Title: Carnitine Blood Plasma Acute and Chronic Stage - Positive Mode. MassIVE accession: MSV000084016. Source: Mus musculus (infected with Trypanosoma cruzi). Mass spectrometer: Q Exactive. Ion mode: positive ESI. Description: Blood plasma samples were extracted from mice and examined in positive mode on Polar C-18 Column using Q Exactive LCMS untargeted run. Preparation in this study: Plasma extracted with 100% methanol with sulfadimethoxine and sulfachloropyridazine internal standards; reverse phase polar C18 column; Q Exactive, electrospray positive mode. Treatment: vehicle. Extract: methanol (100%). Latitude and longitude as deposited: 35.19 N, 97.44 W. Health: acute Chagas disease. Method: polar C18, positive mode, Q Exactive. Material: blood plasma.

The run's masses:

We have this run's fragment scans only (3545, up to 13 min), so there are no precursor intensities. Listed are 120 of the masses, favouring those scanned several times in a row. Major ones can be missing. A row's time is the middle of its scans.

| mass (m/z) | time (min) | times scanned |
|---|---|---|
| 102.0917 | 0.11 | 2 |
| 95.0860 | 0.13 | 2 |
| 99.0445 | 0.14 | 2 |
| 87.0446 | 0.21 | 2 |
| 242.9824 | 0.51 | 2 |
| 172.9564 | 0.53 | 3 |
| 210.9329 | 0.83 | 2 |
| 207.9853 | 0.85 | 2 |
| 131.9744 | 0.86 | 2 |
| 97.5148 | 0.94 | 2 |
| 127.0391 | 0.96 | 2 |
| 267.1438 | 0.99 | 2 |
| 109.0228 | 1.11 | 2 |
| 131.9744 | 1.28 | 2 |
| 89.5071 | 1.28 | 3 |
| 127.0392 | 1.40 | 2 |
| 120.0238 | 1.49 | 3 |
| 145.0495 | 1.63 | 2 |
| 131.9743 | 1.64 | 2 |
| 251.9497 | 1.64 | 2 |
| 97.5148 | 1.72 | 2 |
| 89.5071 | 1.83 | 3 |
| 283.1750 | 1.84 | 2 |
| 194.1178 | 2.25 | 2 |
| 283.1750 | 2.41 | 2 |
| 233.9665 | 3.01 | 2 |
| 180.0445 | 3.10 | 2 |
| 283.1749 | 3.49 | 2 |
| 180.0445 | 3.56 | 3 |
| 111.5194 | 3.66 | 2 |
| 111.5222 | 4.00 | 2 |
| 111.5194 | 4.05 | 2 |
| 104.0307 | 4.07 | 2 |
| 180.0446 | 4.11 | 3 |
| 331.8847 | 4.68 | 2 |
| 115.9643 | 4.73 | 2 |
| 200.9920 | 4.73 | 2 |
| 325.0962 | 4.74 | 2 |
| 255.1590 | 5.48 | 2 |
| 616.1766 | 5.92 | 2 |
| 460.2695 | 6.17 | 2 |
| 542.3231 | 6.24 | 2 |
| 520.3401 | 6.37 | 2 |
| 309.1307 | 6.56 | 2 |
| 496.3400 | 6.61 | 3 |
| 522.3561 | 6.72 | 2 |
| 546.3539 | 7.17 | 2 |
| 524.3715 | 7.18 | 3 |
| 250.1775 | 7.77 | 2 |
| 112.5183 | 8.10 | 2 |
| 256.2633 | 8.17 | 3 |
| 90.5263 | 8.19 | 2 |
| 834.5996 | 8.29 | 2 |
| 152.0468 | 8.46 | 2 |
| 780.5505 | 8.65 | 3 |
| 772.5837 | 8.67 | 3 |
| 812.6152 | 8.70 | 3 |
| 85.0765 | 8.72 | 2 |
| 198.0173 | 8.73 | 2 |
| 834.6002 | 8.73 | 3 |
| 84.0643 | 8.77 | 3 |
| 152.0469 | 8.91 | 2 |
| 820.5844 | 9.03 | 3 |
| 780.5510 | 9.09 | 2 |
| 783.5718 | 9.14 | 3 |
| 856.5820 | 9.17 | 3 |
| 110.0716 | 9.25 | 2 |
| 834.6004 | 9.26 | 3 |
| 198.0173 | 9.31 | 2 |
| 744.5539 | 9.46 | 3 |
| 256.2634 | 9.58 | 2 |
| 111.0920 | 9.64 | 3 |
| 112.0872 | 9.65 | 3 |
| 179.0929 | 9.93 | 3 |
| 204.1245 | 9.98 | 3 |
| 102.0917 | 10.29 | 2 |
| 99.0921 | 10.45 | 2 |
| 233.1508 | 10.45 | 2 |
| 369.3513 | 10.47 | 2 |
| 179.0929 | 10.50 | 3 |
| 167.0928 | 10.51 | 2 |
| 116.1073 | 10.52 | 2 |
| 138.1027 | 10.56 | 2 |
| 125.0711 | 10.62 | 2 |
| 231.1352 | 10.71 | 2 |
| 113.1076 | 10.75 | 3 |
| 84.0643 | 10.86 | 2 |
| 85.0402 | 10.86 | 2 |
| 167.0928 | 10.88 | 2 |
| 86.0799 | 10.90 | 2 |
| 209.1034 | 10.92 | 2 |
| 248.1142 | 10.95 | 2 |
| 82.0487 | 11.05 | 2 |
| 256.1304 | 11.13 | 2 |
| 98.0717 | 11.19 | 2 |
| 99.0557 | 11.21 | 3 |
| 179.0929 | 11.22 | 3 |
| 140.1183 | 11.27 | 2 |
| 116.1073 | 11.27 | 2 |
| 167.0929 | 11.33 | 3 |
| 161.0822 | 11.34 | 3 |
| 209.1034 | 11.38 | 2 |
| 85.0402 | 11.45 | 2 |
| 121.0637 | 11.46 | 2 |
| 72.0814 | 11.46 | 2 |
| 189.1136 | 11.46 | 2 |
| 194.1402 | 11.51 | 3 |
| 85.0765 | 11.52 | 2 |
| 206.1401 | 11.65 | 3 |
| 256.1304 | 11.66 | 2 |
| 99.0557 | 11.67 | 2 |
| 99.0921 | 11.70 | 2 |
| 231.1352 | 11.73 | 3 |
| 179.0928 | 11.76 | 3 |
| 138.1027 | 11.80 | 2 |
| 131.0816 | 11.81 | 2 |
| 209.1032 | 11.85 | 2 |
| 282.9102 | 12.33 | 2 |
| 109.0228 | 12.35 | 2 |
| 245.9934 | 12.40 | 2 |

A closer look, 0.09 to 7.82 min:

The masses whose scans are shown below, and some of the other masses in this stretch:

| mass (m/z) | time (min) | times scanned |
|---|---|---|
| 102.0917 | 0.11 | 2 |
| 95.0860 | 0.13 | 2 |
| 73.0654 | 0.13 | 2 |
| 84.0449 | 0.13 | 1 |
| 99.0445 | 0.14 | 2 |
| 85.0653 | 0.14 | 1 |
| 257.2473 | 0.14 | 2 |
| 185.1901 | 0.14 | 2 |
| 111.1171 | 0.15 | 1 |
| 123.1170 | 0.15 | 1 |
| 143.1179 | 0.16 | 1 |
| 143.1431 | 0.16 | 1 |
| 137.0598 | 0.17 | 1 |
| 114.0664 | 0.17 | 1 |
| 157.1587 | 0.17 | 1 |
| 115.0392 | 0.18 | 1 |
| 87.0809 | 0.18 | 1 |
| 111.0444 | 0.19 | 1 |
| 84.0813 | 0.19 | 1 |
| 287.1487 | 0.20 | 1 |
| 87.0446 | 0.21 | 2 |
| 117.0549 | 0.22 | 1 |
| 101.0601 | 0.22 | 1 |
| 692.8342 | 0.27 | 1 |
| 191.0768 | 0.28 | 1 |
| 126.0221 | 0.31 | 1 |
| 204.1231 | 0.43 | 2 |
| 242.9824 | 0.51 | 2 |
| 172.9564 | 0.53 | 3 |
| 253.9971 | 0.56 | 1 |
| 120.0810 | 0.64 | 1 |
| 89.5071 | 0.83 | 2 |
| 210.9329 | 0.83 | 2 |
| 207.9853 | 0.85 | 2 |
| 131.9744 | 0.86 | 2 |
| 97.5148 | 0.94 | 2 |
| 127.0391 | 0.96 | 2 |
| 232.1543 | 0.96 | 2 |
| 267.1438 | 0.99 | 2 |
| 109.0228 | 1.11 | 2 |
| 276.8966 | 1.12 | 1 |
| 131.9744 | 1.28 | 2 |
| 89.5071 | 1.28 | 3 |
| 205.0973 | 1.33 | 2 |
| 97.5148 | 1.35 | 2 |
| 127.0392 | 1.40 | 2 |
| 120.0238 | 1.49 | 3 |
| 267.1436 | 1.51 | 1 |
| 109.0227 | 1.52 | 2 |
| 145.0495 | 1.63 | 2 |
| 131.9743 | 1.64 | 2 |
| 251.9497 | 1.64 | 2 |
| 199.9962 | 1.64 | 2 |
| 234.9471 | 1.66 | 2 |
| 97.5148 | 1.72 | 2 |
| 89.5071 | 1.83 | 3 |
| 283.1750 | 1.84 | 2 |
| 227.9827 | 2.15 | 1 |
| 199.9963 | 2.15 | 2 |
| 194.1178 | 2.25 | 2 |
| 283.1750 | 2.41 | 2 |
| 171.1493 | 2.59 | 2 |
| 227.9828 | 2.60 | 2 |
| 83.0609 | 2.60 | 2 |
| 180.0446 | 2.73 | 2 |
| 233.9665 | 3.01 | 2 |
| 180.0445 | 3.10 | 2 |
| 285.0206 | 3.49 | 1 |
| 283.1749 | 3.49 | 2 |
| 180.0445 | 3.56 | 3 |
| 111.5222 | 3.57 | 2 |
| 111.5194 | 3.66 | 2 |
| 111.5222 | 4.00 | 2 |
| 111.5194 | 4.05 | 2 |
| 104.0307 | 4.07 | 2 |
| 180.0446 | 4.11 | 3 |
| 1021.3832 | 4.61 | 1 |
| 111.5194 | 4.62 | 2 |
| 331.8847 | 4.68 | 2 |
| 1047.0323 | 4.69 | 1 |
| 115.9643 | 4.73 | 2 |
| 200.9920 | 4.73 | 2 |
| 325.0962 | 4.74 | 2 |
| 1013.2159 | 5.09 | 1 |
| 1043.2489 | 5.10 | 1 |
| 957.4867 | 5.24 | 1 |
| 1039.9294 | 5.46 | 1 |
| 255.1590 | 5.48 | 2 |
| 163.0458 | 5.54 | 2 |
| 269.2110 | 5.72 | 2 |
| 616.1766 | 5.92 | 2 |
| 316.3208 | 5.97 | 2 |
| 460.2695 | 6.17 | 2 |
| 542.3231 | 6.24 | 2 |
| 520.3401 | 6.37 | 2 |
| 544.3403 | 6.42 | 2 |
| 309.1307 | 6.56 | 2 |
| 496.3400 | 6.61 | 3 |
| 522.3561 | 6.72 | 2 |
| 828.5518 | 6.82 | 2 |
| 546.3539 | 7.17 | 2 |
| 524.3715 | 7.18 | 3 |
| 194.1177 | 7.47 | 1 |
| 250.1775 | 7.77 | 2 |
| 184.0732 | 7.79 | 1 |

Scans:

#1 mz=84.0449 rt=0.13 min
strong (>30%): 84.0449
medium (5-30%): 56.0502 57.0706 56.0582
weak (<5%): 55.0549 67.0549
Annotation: Likely formula C4H5NO ([M+H]+, ion C4H6NO+).
Fragment ions: m/z 56.0502 C3H6N+ (loss of CO); m/z 84.0449 C4H6NO+ precursor

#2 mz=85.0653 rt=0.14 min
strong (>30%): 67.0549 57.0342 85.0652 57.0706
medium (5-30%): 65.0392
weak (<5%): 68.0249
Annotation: Likely formula C5H8O ([M+H]+, ion C5H9O+).
Ranked candidates for C5H8O [M+H]+: 2-Pentenal, CCC=CC=O: 0.32; 2-methylbicyclo[1.1.0]butan-1-ol, CC1C2CC12O: 0.08; Ethyl vinyl ketone, C=CC(=O)CC: 0.07; pent-3-en-2-one, CC=CC(C)=O: 0.06; 3-Methyl-2-butenal, CC(C)=CC=O: 0.06; not listed: 0.41
Fragment ions: m/z 57.0342 C3H5O+ (loss of C2H4); m/z 57.0706 C4H9+ (loss of CO); m/z 67.0549 C5H7+ (loss of H2O); m/z 85.0652 C5H9O+ precursor

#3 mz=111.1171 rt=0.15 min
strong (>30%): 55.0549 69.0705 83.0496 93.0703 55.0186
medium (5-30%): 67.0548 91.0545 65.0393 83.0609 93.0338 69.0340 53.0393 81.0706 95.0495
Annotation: Composition C8H15+; not identified further.

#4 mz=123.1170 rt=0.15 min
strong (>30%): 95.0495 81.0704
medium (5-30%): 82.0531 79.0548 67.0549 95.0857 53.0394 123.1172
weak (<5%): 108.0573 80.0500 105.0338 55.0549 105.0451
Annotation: Composition C9H15+; not identified further.

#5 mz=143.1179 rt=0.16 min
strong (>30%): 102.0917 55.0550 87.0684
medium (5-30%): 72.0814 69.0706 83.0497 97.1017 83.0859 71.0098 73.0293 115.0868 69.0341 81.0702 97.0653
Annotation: Ion formula probably C7H15N2O+.
Fragment ions: m/z 55.0550 C4H7+ (loss of C3H8N2O); m/z 69.0341 C4H5O+ (loss of C3H10N2); m/z 69.0706 C5H9+ (loss of C2H6N2O); m/z 72.0814 C4H10N+ (loss of C3H5NO); m/z 81.0702 C6H9+ (loss of CH6N2O); m/z 83.0497 C5H7O+ (loss of C2H8N2); m/z 83.0859 C6H11+ (loss of CH4N2O); m/z 97.0653 C6H9O+ (loss of CH6N2); m/z 102.0917 C5H12NO+ (loss of C2H3N); m/z 115.0868 C5H11N2O+ (loss of C2H4)

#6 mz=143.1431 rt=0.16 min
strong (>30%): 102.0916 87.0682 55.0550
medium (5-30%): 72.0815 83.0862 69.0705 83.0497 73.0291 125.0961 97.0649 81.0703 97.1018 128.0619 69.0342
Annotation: Likely formula C9H18O ([M+H]+, ion C9H19O+). Much of the strong signal is not assigned to this ion.

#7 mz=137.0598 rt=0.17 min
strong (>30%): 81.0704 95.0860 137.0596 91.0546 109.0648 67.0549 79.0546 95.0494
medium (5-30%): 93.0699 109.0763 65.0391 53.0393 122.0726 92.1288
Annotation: Likely formula C8H8O2 ([M+H]+, ion C8H9O2+).
Ranked candidates for C8H8O2 [M+H]+: Phenylacetic acid, O=C(O)Cc1ccccc1: 0.10; 4-Hydroxyphenylacetaldehyde, O=CCc1ccc(O)cc1: 0.04; not listed: 0.86
Fragment ions: m/z 53.0393 C4H5+ (loss of C4H4O2); m/z 65.0391 C5H5+ (loss of C3H4O2); m/z 67.0549 C5H7+ (loss of C3H2O2); m/z 79.0546 C6H7+ (loss of C2H2O2); m/z 81.0704 C6H9+ (loss of C2O2); m/z 91.0546 C7H7+ (loss of CH2O2); m/z 93.0699 C7H9+ (loss of CO2); m/z 95.0494 C6H7O+ (loss of C2H2O); m/z 109.0648 C7H9O+ (loss of CO); m/z 137.0596 C8H9O2+ precursor

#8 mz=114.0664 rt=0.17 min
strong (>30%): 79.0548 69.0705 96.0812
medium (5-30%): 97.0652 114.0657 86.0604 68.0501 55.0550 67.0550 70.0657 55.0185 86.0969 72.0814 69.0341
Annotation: Composition C4H8N3O+; not identified further.

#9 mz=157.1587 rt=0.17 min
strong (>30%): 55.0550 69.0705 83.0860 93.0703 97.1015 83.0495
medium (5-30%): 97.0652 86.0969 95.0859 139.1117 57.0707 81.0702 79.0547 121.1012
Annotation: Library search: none. No confident formula. Small ions: 97.1015 C7H13+, 86.0969 C5H12N+, 83.0860 C6H11+, 69.0705 C5H9+, 57.0707 C4H9+, 55.0550 C4H7+. Often a marker: 86.0969 (leucine or isoleucine immonium); isomers are possible.

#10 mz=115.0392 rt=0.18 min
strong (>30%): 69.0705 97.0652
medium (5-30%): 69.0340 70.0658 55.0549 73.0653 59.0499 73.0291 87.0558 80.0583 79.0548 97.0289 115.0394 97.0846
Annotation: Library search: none. No confident formula. Mass differences fit C2H2O to 73.0291, CH2O2 to 69.0340. Small ions: 97.0289 C5H5O2+, 73.0291 C3H5O2+, 69.0340 C4H5O+, 59.0499 C3H7O+, 55.0549 C4H7+.

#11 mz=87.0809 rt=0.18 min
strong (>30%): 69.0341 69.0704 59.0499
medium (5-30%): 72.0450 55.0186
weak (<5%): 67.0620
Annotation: Likely formula C5H10O ([M+H]+, ion C5H11O+).

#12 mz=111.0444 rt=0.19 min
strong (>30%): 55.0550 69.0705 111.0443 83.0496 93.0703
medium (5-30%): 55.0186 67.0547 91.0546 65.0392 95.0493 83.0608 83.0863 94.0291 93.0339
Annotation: Likely formula C6H6O2 ([M+H]+, ion C6H7O2+).
Ranked candidates: Hydroquinone, Oc1ccc(O)cc1 as [M+H]+: 0.29; 6-hydroxyhex-4-ynoic acid, O=C(O)CCC#CCO as [M+H-H2O]+: 0.04; not listed: 0.67
Fragment ions: m/z 55.0186 C3H3O+ (loss of C3H4O); m/z 55.0550 C4H7+ (loss of C2O2); m/z 65.0392 C5H5+ (loss of CH2O2); m/z 67.0547 C5H7+ (loss of CO2); m/z 83.0496 C5H7O+ (loss of CO); m/z 93.0339 C6H5O+ (loss of H2O); m/z 111.0443 C6H7O2+ precursor

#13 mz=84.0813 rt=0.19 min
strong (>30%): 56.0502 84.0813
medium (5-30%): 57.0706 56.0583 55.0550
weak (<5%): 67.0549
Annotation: Likely formula C5H9N ([M+H]+, ion C5H10N+).
Ranked candidates for C5H9N [M+H]+: Pentanenitrile, CCCCC#N: 0.34; 2-Methylbutyronitrile, CCC(C)C#N: 0.21; Isovaleronitrile, CC(C)CC#N: 0.06; 3-methyl-1-azabicyclo[2.1.0]pentane, CC1CN2CC12: 0.06; 3-ethyl-2-methyl-2H-azirine, CCC1=NC1C: 0.04; not listed: 0.29
Fragment ions: m/z 55.0550 C4H7+ (loss of CH3N); m/z 56.0502 C3H6N+ (loss of C2H4); m/z 57.0706 C4H9+ (loss of HCN); m/z 84.0813 C5H10N+ precursor

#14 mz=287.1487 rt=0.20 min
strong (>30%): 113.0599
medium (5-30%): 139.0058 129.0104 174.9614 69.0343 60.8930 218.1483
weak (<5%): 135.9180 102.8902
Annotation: Tentatively C=C(C)C(=O)OCCOCCOCCOC(=O)C(=C)C (C14H22O6, [M+H]+).
Ranked candidates for C14H22O6 [M+H]+: C=C(C)C(=O)OCCOCCOCCOC(=O)C(=C)C: 0.63; not listed: 0.37
Fragment ions: m/z 69.0343 C4H5O+; m/z 113.0599 C6H9O2+

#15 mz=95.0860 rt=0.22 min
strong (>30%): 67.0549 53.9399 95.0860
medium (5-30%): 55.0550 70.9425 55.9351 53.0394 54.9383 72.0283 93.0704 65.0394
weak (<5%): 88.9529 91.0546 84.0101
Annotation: Composition C7H11+; not identified further. A better scan would help confirm this.
Ranked candidates for C7H12O [M+H-H2O]+: 2E,4Z-Heptadien-1-ol, CCC=CC=CCO: 0.12; not listed: 0.88
Fragment ions: m/z 53.0394 C4H5+ (loss of C3H6); m/z 55.0550 C4H7+ (loss of C3H4); m/z 65.0394 C5H5+ (loss of C2H6); m/z 67.0549 C5H7+ (loss of C2H4); m/z 95.0860 C7H11+ precursor

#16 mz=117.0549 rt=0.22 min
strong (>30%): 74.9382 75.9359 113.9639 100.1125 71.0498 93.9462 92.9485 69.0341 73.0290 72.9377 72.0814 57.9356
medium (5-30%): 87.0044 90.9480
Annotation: Ion formula probably C5H9O3+. A better scan would help confirm this. Much of the strong signal is not assigned to this ion.

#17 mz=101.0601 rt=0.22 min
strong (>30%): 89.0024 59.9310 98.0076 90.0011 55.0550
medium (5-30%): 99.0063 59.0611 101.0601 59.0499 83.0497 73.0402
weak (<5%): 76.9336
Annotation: Composition C5H9O2+; not identified further. A better scan would help confirm this. Much of the strong signal is not assigned to this ion.

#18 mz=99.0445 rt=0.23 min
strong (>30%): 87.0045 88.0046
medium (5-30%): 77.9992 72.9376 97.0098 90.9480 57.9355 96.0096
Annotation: Composition C5H7O2+; not identified further. A better scan would help confirm this. Much of the strong signal is not assigned to this ion.

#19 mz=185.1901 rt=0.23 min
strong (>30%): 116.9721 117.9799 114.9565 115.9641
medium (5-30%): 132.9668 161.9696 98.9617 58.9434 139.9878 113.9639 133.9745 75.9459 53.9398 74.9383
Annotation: Likely inorganic or metal-containing ion.

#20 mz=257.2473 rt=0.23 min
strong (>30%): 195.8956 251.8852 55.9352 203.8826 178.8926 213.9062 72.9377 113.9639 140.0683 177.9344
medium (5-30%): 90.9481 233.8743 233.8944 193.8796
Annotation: Likely inorganic or metal-containing ion.

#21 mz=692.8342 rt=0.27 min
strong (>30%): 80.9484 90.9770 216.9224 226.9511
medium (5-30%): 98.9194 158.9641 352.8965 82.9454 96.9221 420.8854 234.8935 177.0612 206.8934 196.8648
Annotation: Likely inorganic or metal-containing ion.

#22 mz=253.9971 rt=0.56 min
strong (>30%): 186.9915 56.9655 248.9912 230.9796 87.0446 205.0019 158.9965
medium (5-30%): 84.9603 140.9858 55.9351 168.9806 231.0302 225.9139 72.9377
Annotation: Likely calcium adduct ion: CaC8H8NO6+.

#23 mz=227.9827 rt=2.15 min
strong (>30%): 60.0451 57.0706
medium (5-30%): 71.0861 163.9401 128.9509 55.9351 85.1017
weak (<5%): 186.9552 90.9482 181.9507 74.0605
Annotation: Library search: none. No confident formula. Small ions: 60.0451 C2H6NO+.

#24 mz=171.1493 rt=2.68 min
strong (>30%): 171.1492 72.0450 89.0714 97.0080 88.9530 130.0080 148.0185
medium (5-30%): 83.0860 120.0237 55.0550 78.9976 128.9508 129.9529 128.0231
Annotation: Tentatively 3-Cyclohexyl-1,1-dimethylurea, CN(C)C(=O)NC1CCCCC1 (C9H18N2O, [M+H]+).

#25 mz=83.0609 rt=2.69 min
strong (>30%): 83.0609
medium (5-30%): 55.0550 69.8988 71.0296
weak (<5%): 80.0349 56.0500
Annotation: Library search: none. No confident formula. Mass differences fit HCN to 56.0500. Small ions: 56.0500 C3H6N+, 55.0550 C4H7+.

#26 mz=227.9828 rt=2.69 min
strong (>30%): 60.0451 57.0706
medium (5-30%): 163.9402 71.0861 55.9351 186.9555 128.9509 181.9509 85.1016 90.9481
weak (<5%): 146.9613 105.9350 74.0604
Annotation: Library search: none. No confident formula. Small ions: 60.0451 C2H6NO+.

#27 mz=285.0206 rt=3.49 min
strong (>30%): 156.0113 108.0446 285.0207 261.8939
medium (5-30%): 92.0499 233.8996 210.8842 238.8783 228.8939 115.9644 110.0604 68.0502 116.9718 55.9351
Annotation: [M+H]+ of C10H9ClN4O2S; a weak lead is Sulfachloropyridazine, Nc1ccc(S(=O)(=O)Nc2ccc(Cl)nn2)cc1 or something close to it.
Ranked candidates for C10H9ClN4O2S [M+H]+: Sulfachloropyridazine, Nc1ccc(S(=O)(=O)Nc2ccc(Cl)nn2)cc1: 0.34; Sulfaclozine, Nc1ccc(S(=O)(=O)Nc2cncc(Cl)n2)cc1: 0.21; not listed: 0.45
Fragment ions: m/z 68.0502 C4H6N+; m/z 92.0499 C6H6N+; m/z 108.0446 C6H6NO+; m/z 110.0604 C6H8NO+; m/z 156.0113 C6H6NO2S+; m/z 285.0207 C10H10ClN4O2S+ precursor

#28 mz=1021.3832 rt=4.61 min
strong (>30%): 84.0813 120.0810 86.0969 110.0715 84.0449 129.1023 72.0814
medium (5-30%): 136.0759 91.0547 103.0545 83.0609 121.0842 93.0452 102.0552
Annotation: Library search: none. No confident formula. Small ions: 120.0810 C8H10N+, 110.0715 C5H8N3+, 103.0545 C8H7+, 102.0552 C4H8NO2+, 93.0452 C5H5N2+, 91.0547 C7H7+, 86.0969 C5H12N+, 84.0813 C5H10N+, 84.0449 C4H6NO+, 83.0609 C4H7N2+, 72.0814 C4H10N+. Often a marker: 120.0810 (phenylalanine immonium), 110.0715 (histidine immonium), 91.0547 (benzyl or tropylium); isomers are possible.

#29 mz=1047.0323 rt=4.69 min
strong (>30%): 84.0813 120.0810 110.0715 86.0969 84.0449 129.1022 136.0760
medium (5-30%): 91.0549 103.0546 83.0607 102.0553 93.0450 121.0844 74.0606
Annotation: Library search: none. No confident formula. Small ions: 136.0760 C8H10NO+, 120.0810 C8H10N+, 110.0715 C5H8N3+, 103.0546 C8H7+, 102.0553 C4H8NO2+, 93.0450 C5H5N2+, 91.0549 C7H7+, 86.0969 C5H12N+, 84.0813 C5H10N+, 84.0449 C4H6NO+, 83.0607 C4H7N2+, 74.0606 C3H8NO+. Often a marker: 136.0760 (tyrosine immonium), 120.0810 (phenylalanine immonium), 110.0715 (histidine immonium); isomers are possible.

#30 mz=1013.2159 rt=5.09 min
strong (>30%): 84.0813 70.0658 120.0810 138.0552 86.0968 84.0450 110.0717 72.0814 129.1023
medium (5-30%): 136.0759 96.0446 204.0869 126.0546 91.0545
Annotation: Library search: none. No confident formula. Small ions: 120.0810 C8H10N+, 110.0717 C5H8N3+, 96.0446 C5H6NO+, 91.0545 C7H7+, 86.0968 C5H12N+, 84.0813 C5H10N+, 84.0450 C4H6NO+, 72.0814 C4H10N+, 70.0658 C4H8N+. Often a marker: 120.0810 (phenylalanine immonium), 110.0717 (histidine immonium), 91.0545 (benzyl or tropylium); isomers are possible.

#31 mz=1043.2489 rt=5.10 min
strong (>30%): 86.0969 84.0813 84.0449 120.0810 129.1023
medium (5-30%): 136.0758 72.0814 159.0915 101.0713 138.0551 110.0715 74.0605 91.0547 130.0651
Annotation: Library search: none. No confident formula. Small ions: 159.0915 C10H11N2+, 130.0651 C9H8N+, 120.0810 C8H10N+, 110.0715 C5H8N3+, 101.0713 C4H9N2O+, 91.0547 C7H7+, 86.0969 C5H12N+, 84.0813 C5H10N+, 84.0449 C4H6NO+, 74.0605 C3H8NO+, 72.0814 C4H10N+. Often a marker: 120.0810 (phenylalanine immonium), 86.0969 (leucine or isoleucine immonium), 84.0813 (lysine or pipecolate immonium); isomers are possible.

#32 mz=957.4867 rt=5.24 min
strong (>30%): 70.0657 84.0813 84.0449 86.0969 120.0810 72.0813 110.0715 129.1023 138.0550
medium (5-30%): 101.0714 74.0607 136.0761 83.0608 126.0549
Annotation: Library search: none. No confident formula. Small ions: 136.0761 C8H10NO+, 120.0810 C8H10N+, 110.0715 C5H8N3+, 101.0714 C4H9N2O+, 86.0969 C5H12N+, 84.0813 C5H10N+, 84.0449 C4H6NO+, 83.0608 C4H7N2+, 74.0607 C3H8NO+, 72.0813 C4H10N+, 70.0657 C4H8N+. Often a marker: 136.0761 (tyrosine immonium), 120.0810 (phenylalanine immonium), 110.0715 (histidine immonium); isomers are possible.

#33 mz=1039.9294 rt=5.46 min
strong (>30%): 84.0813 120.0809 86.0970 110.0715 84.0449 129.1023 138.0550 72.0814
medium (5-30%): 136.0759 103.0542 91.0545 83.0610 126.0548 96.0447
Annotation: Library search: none. No confident formula. Small ions: 120.0809 C8H10N+, 110.0715 C5H8N3+, 103.0542 C8H7+, 96.0447 C5H6NO+, 91.0545 C7H7+, 86.0970 C5H12N+, 84.0813 C5H10N+, 84.0449 C4H6NO+, 83.0610 C4H7N2+, 72.0814 C4H10N+. Often a marker: 120.0809 (phenylalanine immonium), 110.0715 (histidine immonium), 91.0545 (benzyl or tropylium); isomers are possible.

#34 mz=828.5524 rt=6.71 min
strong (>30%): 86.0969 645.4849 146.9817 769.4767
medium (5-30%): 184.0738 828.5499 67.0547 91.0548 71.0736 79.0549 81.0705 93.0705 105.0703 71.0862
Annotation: Likely formula C46H80NO8P ([M+Na]+, ion C46H80NNaO8P+).
Fragment ions: m/z 67.0547 C5H7+; m/z 71.0862 C5H11+; m/z 79.0549 C6H7+; m/z 81.0705 C6H9+; m/z 86.0969 C5H12N+; m/z 91.0548 C7H7+; m/z 93.0705 C7H9+; m/z 105.0703 C8H9+; m/z 146.9817 C2H5NaO4P+; m/z 769.4767 C43H71NaO8P+ (loss of C3H9N); m/z 828.5499 C46H80NNaO8P+ precursor

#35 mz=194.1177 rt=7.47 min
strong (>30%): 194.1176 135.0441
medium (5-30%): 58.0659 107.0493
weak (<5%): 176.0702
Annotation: [M]+ of C11H16NO2; a weak lead is (4-carboxyphenyl)methyl-trimethylazanium, C[N+](C)(C)Cc1ccc(C(=O)O)cc1 or something close to it.
Ranked candidates for C11H16NO2 [M]+: (4-carboxyphenyl)methyl-trimethylazanium, C[N+](C)(C)Cc1ccc(C(=O)O)cc1: 0.35; (3-carboxyphenyl)methyl-trimethylazanium, C[N+](C)(C)Cc1cccc(C(=O)O)c1: 0.06; not listed: 0.59
Fragment ions: m/z 58.0659 C3H8N+; m/z 107.0493 C7H7O+ (loss of C4H9NO); m/z 135.0441 C8H7O2+ (loss of C3H9N); m/z 194.1176 C11H16NO2+ precursor

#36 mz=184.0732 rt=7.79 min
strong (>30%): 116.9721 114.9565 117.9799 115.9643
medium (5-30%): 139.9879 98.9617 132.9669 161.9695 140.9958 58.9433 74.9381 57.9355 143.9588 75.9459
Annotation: Composition C5H15NO4P+; not identified further. May be an in-source fragment. Much of the strong signal is not assigned to this ion.

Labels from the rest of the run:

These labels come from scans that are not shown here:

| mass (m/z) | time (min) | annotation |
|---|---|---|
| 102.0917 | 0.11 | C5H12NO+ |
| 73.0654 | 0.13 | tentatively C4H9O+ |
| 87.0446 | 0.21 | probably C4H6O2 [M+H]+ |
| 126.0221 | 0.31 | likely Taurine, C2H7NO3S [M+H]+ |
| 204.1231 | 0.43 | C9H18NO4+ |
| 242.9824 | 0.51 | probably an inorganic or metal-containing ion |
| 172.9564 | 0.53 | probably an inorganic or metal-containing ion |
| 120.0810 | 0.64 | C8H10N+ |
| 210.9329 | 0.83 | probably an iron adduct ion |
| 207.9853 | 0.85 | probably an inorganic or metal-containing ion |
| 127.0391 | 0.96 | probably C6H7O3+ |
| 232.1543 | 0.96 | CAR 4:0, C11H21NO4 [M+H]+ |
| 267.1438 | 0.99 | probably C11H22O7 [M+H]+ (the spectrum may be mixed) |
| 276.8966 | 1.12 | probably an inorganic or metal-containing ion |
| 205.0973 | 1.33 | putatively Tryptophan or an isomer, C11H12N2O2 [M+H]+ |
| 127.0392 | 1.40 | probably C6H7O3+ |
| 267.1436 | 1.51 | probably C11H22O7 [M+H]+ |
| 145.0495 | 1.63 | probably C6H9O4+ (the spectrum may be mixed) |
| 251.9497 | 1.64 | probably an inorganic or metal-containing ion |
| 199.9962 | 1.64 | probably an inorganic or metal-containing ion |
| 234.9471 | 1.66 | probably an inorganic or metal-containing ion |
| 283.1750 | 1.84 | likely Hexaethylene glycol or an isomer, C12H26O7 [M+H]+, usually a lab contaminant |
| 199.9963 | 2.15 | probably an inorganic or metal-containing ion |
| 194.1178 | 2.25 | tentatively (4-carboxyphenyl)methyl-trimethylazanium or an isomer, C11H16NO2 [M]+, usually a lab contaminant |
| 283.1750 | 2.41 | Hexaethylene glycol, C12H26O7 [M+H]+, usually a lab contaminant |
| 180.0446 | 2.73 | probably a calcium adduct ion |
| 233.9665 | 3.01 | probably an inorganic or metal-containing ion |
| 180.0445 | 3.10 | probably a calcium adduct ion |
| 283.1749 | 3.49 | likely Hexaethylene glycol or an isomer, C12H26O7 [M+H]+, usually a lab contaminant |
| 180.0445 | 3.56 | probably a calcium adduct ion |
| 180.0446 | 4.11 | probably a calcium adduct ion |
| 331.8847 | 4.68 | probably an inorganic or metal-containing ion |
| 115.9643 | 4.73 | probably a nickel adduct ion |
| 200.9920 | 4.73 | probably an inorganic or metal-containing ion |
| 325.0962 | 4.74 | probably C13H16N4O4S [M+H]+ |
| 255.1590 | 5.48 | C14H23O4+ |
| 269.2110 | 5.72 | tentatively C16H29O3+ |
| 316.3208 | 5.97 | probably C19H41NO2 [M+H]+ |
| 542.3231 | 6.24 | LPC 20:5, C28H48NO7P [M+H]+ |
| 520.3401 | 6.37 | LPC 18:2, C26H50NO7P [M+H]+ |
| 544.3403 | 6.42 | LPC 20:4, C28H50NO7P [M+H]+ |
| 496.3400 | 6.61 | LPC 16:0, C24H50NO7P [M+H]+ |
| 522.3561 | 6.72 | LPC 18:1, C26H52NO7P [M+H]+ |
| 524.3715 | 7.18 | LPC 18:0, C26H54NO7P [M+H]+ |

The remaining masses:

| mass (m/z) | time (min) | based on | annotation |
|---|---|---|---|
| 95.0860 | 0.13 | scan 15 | probably C7H11+ |
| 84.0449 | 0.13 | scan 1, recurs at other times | probably C4H5NO [M+H]+ (perhaps background, or a peak's tail) |
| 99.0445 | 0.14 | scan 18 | probably C5H7O2+ (the spectrum may be mixed) |
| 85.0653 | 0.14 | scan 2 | probably C5H8O [M+H]+ |
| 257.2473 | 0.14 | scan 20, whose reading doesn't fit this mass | unlabelled |
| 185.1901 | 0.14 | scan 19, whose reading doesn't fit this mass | unlabelled |
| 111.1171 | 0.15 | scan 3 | probably C8H15+ |
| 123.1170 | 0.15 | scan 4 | probably C9H15+ |
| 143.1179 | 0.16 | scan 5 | tentatively C7H15N2O+ |
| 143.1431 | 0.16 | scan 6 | probably C9H18O [M+H]+ (the spectrum may be mixed) |
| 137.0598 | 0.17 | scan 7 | probably C8H8O2 [M+H]+ |
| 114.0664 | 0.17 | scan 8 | probably C4H8N3O+ |
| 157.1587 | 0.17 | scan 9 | unlabelled |
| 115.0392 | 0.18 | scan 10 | unlabelled |
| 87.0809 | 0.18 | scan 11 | probably C5H10O [M+H]+ |
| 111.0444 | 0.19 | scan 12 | probably C6H6O2 [M+H]+ |
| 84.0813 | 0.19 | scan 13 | probably C5H9N [M+H]+ |
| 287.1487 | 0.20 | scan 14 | tentatively C=C(C)C(=O)OCCOCCOCCOC(=O)C(=C)C, C14H22O6 [M+H]+, usually a lab contaminant |
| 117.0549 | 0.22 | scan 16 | tentatively C5H9O3+ (the spectrum may be mixed) |
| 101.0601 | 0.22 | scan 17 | probably C5H9O2+ (the spectrum may be mixed) |
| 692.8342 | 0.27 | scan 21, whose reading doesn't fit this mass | unlabelled |
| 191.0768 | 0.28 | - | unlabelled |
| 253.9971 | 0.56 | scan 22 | probably a calcium adduct ion |
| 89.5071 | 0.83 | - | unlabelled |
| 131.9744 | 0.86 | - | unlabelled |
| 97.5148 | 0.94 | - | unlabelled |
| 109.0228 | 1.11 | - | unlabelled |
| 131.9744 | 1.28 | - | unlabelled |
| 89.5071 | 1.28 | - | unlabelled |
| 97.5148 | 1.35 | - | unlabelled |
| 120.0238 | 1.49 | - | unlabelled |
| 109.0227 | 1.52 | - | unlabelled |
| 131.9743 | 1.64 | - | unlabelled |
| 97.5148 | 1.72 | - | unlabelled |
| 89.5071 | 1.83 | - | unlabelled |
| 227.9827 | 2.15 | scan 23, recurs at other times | unlabelled (perhaps background, or a peak's tail) |
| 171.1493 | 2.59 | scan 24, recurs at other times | tentatively 3-Cyclohexyl-1,1-dimethylurea, C9H18N2O [M+H]+ (perhaps background, or a peak's tail) |
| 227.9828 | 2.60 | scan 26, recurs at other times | unlabelled (perhaps background, or a peak's tail) |
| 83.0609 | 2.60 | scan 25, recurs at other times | unlabelled (perhaps background, or a peak's tail) |
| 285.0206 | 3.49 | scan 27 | tentatively Sulfachloropyridazine or an isomer, C10H9ClN4O2S [M+H]+, often an added standard |
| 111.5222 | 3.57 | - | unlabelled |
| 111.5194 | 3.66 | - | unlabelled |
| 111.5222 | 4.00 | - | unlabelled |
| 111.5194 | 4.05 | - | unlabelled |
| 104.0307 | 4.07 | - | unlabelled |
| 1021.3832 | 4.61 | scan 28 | unlabelled |
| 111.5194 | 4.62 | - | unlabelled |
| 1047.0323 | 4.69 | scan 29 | unlabelled |
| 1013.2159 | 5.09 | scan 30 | unlabelled |
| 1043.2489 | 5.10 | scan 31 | unlabelled |
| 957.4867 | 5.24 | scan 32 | unlabelled |
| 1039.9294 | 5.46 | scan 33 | unlabelled |
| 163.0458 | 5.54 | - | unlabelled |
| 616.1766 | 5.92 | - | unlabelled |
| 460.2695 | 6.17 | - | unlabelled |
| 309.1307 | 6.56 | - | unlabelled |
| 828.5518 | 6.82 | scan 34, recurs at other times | probably C46H80NO8P [M+Na]+ (perhaps background, or a peak's tail) |
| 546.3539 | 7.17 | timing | probably [M+Na]+ of the molecule that gives 524.3715 (LPC 18:0) |
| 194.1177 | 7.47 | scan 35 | tentatively (4-carboxyphenyl)methyl-trimethylazanium or an isomer, C11H16NO2 [M]+, usually a lab contaminant |
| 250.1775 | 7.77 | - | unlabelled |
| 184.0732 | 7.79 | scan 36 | probably C5H15NO4P+ (the spectrum may be mixed) |

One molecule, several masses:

- At 7.18 min, 2 masses probably come from one molecule, LPC 18:0 (C26H54NO7P): 524.3715 [M+H]+ and 546.3539 [M+Na]+.